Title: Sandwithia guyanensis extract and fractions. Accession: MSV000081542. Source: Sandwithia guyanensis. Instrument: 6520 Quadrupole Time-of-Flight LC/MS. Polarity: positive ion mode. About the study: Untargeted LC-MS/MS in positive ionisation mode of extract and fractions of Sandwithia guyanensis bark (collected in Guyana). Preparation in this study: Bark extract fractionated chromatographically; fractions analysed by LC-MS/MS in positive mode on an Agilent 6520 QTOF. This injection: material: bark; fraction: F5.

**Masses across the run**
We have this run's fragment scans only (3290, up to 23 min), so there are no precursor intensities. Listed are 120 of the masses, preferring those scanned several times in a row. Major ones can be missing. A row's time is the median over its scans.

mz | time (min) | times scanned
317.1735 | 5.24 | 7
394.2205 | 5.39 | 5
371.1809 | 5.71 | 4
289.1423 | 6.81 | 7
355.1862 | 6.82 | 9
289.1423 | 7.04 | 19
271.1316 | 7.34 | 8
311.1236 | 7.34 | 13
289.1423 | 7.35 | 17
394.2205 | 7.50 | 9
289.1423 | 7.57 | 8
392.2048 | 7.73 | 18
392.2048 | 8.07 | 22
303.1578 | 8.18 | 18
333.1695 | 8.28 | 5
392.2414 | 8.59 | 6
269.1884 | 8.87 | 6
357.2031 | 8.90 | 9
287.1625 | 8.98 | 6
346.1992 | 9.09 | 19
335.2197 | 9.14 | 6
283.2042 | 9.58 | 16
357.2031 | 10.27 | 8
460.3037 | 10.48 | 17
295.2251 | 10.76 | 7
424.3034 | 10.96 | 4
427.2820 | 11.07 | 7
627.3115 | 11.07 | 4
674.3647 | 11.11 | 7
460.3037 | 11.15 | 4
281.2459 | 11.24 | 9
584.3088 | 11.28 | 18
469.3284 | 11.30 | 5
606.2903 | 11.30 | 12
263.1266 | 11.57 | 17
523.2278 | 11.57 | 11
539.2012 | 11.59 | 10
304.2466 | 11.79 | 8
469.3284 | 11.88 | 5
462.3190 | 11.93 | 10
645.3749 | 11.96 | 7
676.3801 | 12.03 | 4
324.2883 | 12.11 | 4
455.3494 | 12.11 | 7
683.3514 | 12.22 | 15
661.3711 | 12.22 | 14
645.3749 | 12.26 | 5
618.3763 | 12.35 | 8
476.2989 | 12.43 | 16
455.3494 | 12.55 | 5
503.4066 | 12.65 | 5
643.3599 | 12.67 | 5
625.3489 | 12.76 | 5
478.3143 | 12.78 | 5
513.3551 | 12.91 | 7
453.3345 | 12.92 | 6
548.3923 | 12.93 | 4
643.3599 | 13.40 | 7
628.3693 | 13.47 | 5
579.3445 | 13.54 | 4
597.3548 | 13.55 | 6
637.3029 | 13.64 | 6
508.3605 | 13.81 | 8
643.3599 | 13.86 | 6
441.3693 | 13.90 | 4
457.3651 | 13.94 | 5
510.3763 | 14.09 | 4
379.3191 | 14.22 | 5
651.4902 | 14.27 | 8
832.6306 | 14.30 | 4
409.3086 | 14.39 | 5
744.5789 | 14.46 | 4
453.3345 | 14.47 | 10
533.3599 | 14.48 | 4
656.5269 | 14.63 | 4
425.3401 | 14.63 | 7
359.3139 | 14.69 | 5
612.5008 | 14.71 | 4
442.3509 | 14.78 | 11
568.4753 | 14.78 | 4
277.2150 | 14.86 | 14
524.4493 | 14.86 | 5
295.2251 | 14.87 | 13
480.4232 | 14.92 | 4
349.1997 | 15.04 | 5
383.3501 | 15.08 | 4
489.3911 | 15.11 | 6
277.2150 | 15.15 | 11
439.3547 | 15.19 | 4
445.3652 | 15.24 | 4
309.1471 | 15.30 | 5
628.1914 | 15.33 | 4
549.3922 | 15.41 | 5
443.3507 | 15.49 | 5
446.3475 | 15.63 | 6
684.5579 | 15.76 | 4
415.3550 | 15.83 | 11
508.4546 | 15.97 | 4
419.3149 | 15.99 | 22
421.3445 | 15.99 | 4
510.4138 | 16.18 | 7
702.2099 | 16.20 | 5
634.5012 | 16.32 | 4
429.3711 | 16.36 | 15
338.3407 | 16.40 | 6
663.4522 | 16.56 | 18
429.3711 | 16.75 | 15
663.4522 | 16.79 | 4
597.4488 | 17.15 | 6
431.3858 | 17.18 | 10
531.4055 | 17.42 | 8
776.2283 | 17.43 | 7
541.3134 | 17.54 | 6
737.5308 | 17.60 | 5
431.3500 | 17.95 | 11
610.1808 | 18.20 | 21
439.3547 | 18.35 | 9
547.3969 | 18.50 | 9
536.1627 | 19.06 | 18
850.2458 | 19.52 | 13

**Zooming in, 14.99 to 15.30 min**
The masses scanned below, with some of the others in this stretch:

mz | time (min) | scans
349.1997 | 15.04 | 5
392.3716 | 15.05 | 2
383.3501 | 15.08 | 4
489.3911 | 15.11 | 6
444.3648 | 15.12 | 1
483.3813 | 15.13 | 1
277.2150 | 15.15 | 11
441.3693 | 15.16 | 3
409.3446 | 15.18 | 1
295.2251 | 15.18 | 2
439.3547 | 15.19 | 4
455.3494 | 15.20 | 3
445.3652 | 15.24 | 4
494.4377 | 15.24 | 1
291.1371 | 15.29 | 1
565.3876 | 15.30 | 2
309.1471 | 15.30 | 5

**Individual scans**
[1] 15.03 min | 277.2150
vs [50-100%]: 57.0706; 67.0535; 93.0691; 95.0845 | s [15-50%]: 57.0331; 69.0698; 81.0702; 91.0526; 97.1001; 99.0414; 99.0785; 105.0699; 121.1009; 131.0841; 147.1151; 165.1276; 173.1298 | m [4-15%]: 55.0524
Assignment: Ion formula C18H29O2+; adduct and structure open.
Annotated peaks:
  165.1276 C11H17O+ loss of C7H12O
  105.0699 C8H9+ loss of C10H20O2
  93.0691 C7H9+ loss of C11H20O2
  81.0702 C6H9+ loss of C12H20O2
  69.0698 C5H9+
  67.0535 C5H7+
  57.0706 C4H9+
  57.0331 C3H5O+

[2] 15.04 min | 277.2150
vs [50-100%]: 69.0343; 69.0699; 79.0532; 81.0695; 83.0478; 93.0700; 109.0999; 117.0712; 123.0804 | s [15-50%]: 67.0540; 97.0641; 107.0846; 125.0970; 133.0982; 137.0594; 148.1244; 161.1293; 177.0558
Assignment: Ion formula C18H29O2+; adduct and structure open.
Annotated peaks:
  148.1244 C11H16+•
  137.0594 C8H9O2+ loss of C10H20
  125.0970 C8H13O+ loss of C10H16O
  123.0804 C8H11O+ loss of C10H18O
  107.0846 C8H11+ loss of C10H18O2
  97.0641 C6H9O+ loss of C12H20O
  93.0700 C7H9+ loss of C11H20O2
  81.0695 C6H9+ loss of C12H20O2
  69.0699 C5H9+
  69.0343 C4H5O+
  67.0540 C5H7+

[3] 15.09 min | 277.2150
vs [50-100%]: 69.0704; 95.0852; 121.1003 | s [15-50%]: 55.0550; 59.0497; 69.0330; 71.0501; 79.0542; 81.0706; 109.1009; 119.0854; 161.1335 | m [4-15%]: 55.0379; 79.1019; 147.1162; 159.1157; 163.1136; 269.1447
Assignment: Ion formula C18H29O2+; adduct and structure open.
Annotated peaks:
  161.1335 C12H17+ loss of C6H12O2
  147.1162 C11H15+ loss of C7H14O2
  119.0854 C9H11+ loss of C9H18O2
  109.1009 C8H13+ loss of C10H16O2
  95.0852 C7H11+ loss of C11H18O2
  81.0706 C6H9+ loss of C12H20O2
  79.0542 C6H7+ loss of C12H22O2
  71.0501 C4H7O+
  69.0704 C5H9+
  69.0330 C4H5O+
  59.0497 C3H7O+
  55.0550 C4H7+

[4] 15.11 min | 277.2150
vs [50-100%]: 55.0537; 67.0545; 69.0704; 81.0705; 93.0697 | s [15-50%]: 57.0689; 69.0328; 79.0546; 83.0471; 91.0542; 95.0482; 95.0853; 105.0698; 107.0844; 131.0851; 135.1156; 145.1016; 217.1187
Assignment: Ion formula C18H29O2+; adduct and structure open.
Annotated peaks:
  145.1016 C11H13+ loss of C7H16O2
  131.0851 C10H11+ loss of C8H18O2
  105.0698 C8H9+ loss of C10H20O2
  95.0853 C7H11+ loss of C11H18O2
  93.0697 C7H9+ loss of C11H20O2
  91.0542 C7H7+ loss of C11H22O2
  81.0705 C6H9+ loss of C12H20O2
  79.0546 C6H7+ loss of C12H22O2
  69.0704 C5H9+
  69.0328 C4H5O+
  67.0545 C5H7+
  55.0537 C4H7+

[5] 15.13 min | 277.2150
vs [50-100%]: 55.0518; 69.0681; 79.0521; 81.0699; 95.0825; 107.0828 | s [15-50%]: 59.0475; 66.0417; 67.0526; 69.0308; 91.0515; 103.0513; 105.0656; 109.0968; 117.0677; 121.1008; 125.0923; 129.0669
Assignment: Ion formula C18H29O2+; adduct and structure open. Some main peaks are unassigned, so the spectrum may be mixed.

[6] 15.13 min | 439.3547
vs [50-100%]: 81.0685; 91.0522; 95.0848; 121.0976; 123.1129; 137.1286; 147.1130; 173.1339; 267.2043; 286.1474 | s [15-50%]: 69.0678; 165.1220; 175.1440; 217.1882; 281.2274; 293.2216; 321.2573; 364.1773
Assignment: Ion formula C30H47O2+; adduct and structure open. Some main peaks are unassigned, so the spectrum may be mixed.

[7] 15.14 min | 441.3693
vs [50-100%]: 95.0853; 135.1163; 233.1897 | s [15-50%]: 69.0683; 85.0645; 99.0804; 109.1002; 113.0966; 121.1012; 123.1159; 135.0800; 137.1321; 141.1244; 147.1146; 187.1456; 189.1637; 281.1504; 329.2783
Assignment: Ion formula probably C30H49O2+. Likely class: Prenol lipids.
Annotated peaks:
  233.1897 C16H25O+
  189.1637 C14H21+
  137.1321 C10H17+
  135.1163 C10H15+
  135.0800 C9H11O+
  123.1159 C9H15+
  113.0966 C7H13O+
  99.0804 C6H11O+
  95.0853 C7H11+
  85.0645 C5H9O+

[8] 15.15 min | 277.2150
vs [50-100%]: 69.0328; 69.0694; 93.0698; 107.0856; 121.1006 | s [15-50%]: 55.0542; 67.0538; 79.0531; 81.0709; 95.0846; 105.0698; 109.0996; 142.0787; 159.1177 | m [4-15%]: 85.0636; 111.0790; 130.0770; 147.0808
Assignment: Ion formula C18H29O2+; adduct and structure open.
Annotated peaks:
  159.1177 C12H15+ loss of C6H14O2
  147.0808 C10H11O+ loss of C8H18O
  142.0787 C11H10+•
  130.0770 C10H10+•
  107.0856 C8H11+ loss of C10H18O2
  105.0698 C8H9+ loss of C10H20O2
  93.0698 C7H9+ loss of C11H20O2
  81.0709 C6H9+ loss of C12H20O2
  69.0694 C5H9+
  69.0328 C4H5O+
  67.0538 C5H7+
  55.0542 C4H7+

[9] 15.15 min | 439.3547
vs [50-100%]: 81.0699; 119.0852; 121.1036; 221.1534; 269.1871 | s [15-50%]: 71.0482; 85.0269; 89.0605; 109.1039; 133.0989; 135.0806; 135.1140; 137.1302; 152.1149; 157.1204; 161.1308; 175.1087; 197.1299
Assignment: Ion formula C30H47O2+; adduct and structure open. Some main peaks are unassigned, so the spectrum may be mixed.

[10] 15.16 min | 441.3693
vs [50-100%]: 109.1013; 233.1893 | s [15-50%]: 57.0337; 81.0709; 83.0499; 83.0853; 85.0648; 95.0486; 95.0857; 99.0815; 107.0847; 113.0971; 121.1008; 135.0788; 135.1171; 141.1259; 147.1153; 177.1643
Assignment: Ion formula probably C30H49O2+. A better scan would help confirm this.
Annotated peaks:
  233.1893 C16H25O+
  177.1643 C13H21+
  135.1171 C10H15+
  113.0971 C7H13O+
  109.1013 C8H13+
  107.0847 C8H11+
  99.0815 C6H11O+
  95.0857 C7H11+
  95.0486 C6H7O+
  85.0648 C5H9O+
  83.0853 C6H11+
  83.0499 C5H7O+
  57.0337 C3H5O+

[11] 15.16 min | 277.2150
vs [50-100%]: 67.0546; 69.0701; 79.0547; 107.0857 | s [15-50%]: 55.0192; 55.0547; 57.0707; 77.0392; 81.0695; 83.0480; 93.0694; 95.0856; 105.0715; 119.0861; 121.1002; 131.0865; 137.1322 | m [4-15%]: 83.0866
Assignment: Ion formula C18H29O2+; adduct and structure open.
Annotated peaks:
  137.1322 C10H17+ loss of C8H12O2
  131.0865 C10H11+ loss of C8H18O2
  119.0861 C9H11+ loss of C9H18O2
  107.0857 C8H11+ loss of C10H18O2
  95.0856 C7H11+ loss of C11H18O2
  93.0694 C7H9+ loss of C11H20O2
  83.0866 C6H11+ loss of C12H18O2
  81.0695 C6H9+ loss of C12H20O2
  79.0547 C6H7+ loss of C12H22O2
  77.0392 C6H5+
  69.0701 C5H9+
  67.0546 C5H7+
  57.0707 C4H9+
  55.0547 C4H7+

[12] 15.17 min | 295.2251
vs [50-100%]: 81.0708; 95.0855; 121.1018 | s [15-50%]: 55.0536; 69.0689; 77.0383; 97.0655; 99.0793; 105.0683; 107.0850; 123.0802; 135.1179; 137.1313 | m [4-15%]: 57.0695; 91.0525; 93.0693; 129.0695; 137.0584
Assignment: Ion formula C18H31O3+; adduct and structure open.
Ranked candidates for C18H30O3 [M+H]+:
  juvenile hormone I, CCC(=CCCC(C)=CC(=O)OC)CCC1OC1(C)CC: 0.15
  none of these: 0.85
Annotated peaks:
  129.0695 C10H9+
  123.0802 C8H11O+ loss of C10H20O2
  107.0850 C8H11+ loss of C10H20O3
  97.0655 C6H9O+ loss of C12H22O2
  95.0855 C7H11+
  93.0693 C7H9+
  81.0708 C6H9+
  77.0383 C6H5+
  57.0695 C4H9+
  55.0536 C4H7+

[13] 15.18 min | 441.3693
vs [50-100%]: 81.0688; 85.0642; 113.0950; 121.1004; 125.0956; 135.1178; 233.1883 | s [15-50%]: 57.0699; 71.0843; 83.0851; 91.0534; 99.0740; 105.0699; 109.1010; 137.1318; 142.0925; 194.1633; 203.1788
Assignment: Ion formula probably C30H49O2+. A better scan would help confirm this.
Annotated peaks:
  203.1788 C15H23+
  137.1318 C10H17+
  135.1178 C10H15+
  125.0956 C8H13O+
  109.1010 C8H13+
  105.0699 C8H9+
  91.0534 C7H7+
  85.0642 C5H9O+
  83.0851 C6H11+
  57.0699 C4H9+

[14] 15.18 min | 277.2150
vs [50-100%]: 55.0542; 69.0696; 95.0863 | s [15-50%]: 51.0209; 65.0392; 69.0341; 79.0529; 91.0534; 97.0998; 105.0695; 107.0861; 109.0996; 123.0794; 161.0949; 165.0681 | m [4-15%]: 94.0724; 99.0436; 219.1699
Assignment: Ion formula C18H29O2+; adduct and structure open.
Annotated peaks:
  107.0861 C8H11+ loss of C10H18O2
  105.0695 C8H9+ loss of C10H20O2
  99.0436 C5H7O2+ loss of C13H22
  95.0863 C7H11+ loss of C11H18O2
  91.0534 C7H7+ loss of C11H22O2
  69.0696 C5H9+
  69.0341 C4H5O+
  65.0392 C5H5+
  55.0542 C4H7+

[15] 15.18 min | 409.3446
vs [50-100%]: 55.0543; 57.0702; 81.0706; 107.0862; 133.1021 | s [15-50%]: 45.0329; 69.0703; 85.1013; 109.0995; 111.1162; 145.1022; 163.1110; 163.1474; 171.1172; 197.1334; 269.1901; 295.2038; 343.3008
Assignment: Ion formula probably C29H45O+.
Annotated peaks:
  343.3008 C24H39O+ loss of C5H6
  269.1901 C19H25O+ loss of C10H20
  197.1334 C15H17+
  171.1172 C13H15+
  163.1474 C12H19+
  163.1110 C11H15O+
  133.1021 C10H13+
  111.1162 C8H15+
  107.0862 C8H11+
  85.1013 C6H13+
  81.0706 C6H9+
  69.0703 C5H9+
  57.0702 C4H9+
  55.0543 C4H7+
  45.0329 C2H5O+

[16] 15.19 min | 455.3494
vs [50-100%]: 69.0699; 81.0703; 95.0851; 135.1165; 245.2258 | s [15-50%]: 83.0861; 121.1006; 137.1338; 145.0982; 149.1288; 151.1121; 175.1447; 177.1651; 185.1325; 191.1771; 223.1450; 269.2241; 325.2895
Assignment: Ion formula C30H47O3+; adduct and structure open.
Annotated peaks:
  325.2895 C24H37+ loss of C6H10O3
  245.2258 C18H29+
  185.1325 C14H17+
  151.1121 C10H15O+
  135.1165 C10H15+
  95.0851 C7H11+
  83.0861 C6H11+
  81.0703 C6H9+
  69.0699 C5H9+

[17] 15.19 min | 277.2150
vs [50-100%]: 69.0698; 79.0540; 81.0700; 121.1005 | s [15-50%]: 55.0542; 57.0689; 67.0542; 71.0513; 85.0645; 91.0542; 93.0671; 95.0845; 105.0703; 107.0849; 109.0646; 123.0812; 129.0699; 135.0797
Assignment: Ion formula C18H29O2+; adduct and structure open.
Annotated peaks:
  135.0797 C9H11O+ loss of C9H18O
  129.0699 C10H9+
  123.0812 C8H11O+ loss of C10H18O
  109.0646 C7H9O+ loss of C11H20O
  107.0849 C8H11+ loss of C10H18O2
  105.0703 C8H9+ loss of C10H20O2
  91.0542 C7H7+ loss of C11H22O2
  85.0645 C5H9O+ loss of C13H20O
  81.0700 C6H9+ loss of C12H20O2
  79.0540 C6H7+ loss of C12H22O2
  69.0698 C5H9+
  67.0542 C5H7+
  55.0542 C4H7+

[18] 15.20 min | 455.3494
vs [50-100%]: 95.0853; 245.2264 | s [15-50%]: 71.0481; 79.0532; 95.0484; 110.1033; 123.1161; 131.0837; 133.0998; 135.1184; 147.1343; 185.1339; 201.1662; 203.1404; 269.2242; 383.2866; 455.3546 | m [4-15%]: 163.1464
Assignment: Ion formula C30H47O3+; adduct and structure open.

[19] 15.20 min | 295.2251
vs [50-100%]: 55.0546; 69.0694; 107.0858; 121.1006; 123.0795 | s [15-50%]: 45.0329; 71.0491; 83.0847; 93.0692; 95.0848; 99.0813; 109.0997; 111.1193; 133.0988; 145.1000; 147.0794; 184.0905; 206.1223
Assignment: Ion formula C18H31O3+; adduct and structure open.
Ranked candidates for C18H30O3 [M+H]+:
  juvenile hormone I, CCC(=CCCC(C)=CC(=O)OC)CCC1OC1(C)CC: 0.13
  none of these: 0.87
Annotated peaks:
  123.0795 C8H11O+ loss of C10H20O2
  107.0858 C8H11+ loss of C10H20O3
  99.0813 C6H11O+ loss of C12H20O2
  95.0848 C7H11+
  93.0692 C7H9+
  83.0847 C6H11+
  71.0491 C4H7O+
  69.0694 C5H9+
  55.0546 C4H7+
  45.0329 C2H5O+

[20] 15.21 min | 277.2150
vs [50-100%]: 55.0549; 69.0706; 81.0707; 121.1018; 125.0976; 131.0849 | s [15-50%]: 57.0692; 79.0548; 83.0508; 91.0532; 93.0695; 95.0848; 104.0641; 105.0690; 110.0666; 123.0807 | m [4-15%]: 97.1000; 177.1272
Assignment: Ion formula C18H29O2+; adduct and structure open.
Annotated peaks:
  177.1272 C12H17O+ loss of C6H12O
  131.0849 C10H11+ loss of C8H18O2
  123.0807 C8H11O+ loss of C10H18O
  105.0690 C8H9+ loss of C10H20O2
  95.0848 C7H11+ loss of C11H18O2
  93.0695 C7H9+ loss of C11H20O2
  81.0707 C6H9+ loss of C12H20O2
  79.0548 C6H7+ loss of C12H22O2
  69.0706 C5H9+
  57.0692 C4H9+
  55.0549 C4H7+

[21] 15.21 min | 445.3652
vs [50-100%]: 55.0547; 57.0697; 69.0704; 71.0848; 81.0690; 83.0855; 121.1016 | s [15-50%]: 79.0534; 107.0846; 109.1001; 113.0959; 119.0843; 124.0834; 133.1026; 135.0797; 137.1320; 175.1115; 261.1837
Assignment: Ion formula C29H49O3+; adduct and structure open.
Annotated peaks:
  175.1115 C12H15O+
  137.1320 C10H17+
  135.0797 C9H11O+
  113.0959 C7H13O+
  107.0846 C8H11+
  83.0855 C6H11+
  81.0690 C6H9+
  79.0534 C6H7+
  71.0848 C5H11+
  69.0704 C5H9+
  57.0697 C4H9+
  55.0547 C4H7+

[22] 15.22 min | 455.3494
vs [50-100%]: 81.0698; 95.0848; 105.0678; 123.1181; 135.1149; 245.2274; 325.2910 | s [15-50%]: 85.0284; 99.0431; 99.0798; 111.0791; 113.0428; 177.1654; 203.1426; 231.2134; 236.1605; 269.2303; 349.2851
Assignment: Ion C30H47O3+, likely [M+H]+ of C30H46O3; structure open.

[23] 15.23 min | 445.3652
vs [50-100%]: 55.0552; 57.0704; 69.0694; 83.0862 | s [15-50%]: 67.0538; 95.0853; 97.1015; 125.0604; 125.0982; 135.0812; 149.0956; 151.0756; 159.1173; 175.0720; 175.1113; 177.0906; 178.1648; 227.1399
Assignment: Ion formula probably C29H49O3+.
Annotated peaks:
  177.0906 C11H13O2+
  175.1113 C12H15O+
  159.1173 C12H15+
  151.0756 C9H11O2+
  149.0956 C10H13O+
  135.0812 C9H11O+
  125.0604 C7H9O2+
  97.1015 C7H13+
  95.0853 C7H11+
  83.0862 C6H11+
  69.0694 C5H9+
  67.0538 C5H7+
  57.0704 C4H9+
  55.0552 C4H7+

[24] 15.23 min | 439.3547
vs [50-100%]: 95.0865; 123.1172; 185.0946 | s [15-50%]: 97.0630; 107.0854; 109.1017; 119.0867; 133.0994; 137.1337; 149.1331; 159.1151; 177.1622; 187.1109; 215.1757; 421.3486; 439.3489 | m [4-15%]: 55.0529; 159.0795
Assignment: Ion formula C30H47O2+; adduct and structure open.

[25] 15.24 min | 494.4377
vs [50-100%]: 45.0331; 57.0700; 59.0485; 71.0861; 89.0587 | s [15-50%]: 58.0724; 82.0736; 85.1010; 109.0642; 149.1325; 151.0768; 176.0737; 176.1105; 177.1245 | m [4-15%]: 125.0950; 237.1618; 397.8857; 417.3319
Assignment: Fragments with one fitting formula: 149.1325 C11H17+, 85.1010 C6H13+, 71.0861 C5H11+, 59.0485 C3H7O+, 57.0700 C4H9+, 45.0331 C2H5O+. No confident formula. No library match.

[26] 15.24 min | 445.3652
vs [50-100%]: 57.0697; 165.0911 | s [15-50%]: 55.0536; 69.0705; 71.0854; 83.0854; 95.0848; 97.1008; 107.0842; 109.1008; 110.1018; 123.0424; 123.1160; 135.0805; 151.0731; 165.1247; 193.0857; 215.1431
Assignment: Ion formula probably C29H49O3+.
Annotated peaks:
  215.1431 C15H19O+
  193.0857 C11H13O3+
  165.0911 C10H13O2+
  135.0805 C9H11O+
  123.1160 C9H15+
  109.1008 C8H13+
  97.1008 C7H13+
  95.0848 C7H11+
  83.0854 C6H11+
  71.0854 C5H11+
  69.0705 C5H9+
  57.0697 C4H9+
  55.0536 C4H7+

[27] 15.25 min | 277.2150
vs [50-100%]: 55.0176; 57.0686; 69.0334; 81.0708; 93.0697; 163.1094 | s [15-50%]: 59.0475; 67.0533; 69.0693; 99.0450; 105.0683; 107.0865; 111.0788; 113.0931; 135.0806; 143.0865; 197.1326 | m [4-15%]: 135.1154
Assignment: Ion formula C18H29O2+; adduct and structure open.
Ranked candidates for C18H28O2 [M+H]+:
  Bolandiol, CC12CCC3C4CCC(O)C=C4CCC3C1CCC2O: 0.23
  19-Nor-5-androstenediol, CC12CCC3C4CCC(O)CC4=CCC3C1CCC2O: 0.10
  none of these: 0.67
Annotated peaks:
  197.1326 C15H17+
  143.0865 C11H11+
  135.0806 C9H11O+ loss of C9H18O
  107.0865 C8H11+ loss of C10H18O2
  99.0450 C5H7O2+ loss of C13H22
  93.0697 C7H9+ loss of C11H20O2
  81.0708 C6H9+ loss of C12H20O2
  69.0693 C5H9+
  69.0334 C4H5O+
  67.0533 C5H7+
  55.0176 C3H3O+

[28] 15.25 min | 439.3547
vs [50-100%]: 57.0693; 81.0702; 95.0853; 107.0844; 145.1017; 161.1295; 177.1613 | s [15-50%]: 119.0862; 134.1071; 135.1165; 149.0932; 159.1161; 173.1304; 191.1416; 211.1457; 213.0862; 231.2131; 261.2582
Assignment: Ion formula C30H47O2+; adduct and structure open.

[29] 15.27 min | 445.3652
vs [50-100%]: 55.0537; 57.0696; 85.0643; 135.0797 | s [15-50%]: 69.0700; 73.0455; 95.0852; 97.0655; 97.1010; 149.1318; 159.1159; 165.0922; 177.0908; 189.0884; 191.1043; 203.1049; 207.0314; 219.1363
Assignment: Ion formula probably C29H49O3+.
Annotated peaks:
  177.0908 C11H13O2+
  159.1159 C12H15+
  149.1318 C11H17+
  135.0797 C9H11O+
  97.1010 C7H13+
  97.0655 C6H9O+
  95.0852 C7H11+
  85.0643 C5H9O+
  69.0700 C5H9+
  57.0696 C4H9+
  55.0537 C4H7+

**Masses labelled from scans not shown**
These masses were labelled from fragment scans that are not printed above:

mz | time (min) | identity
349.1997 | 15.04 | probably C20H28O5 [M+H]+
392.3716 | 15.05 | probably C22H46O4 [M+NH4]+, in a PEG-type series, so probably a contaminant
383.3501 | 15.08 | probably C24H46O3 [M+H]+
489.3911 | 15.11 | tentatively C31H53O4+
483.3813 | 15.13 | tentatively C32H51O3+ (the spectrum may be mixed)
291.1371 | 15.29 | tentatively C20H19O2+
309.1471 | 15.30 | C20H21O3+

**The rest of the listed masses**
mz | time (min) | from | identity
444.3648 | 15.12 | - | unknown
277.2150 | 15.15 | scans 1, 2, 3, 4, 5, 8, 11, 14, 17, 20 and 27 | C18H29O2+
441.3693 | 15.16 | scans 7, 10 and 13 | tentatively C30H49O2+
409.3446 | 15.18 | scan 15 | tentatively C29H45O+
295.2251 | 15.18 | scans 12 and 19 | C18H31O3+
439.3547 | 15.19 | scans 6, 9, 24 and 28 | probably C30H47O2+ (the spectrum may be mixed)
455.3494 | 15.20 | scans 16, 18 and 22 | probably C30H46O3 [M+H]+
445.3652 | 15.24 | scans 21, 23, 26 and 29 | C29H49O3+
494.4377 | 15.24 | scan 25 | unknown
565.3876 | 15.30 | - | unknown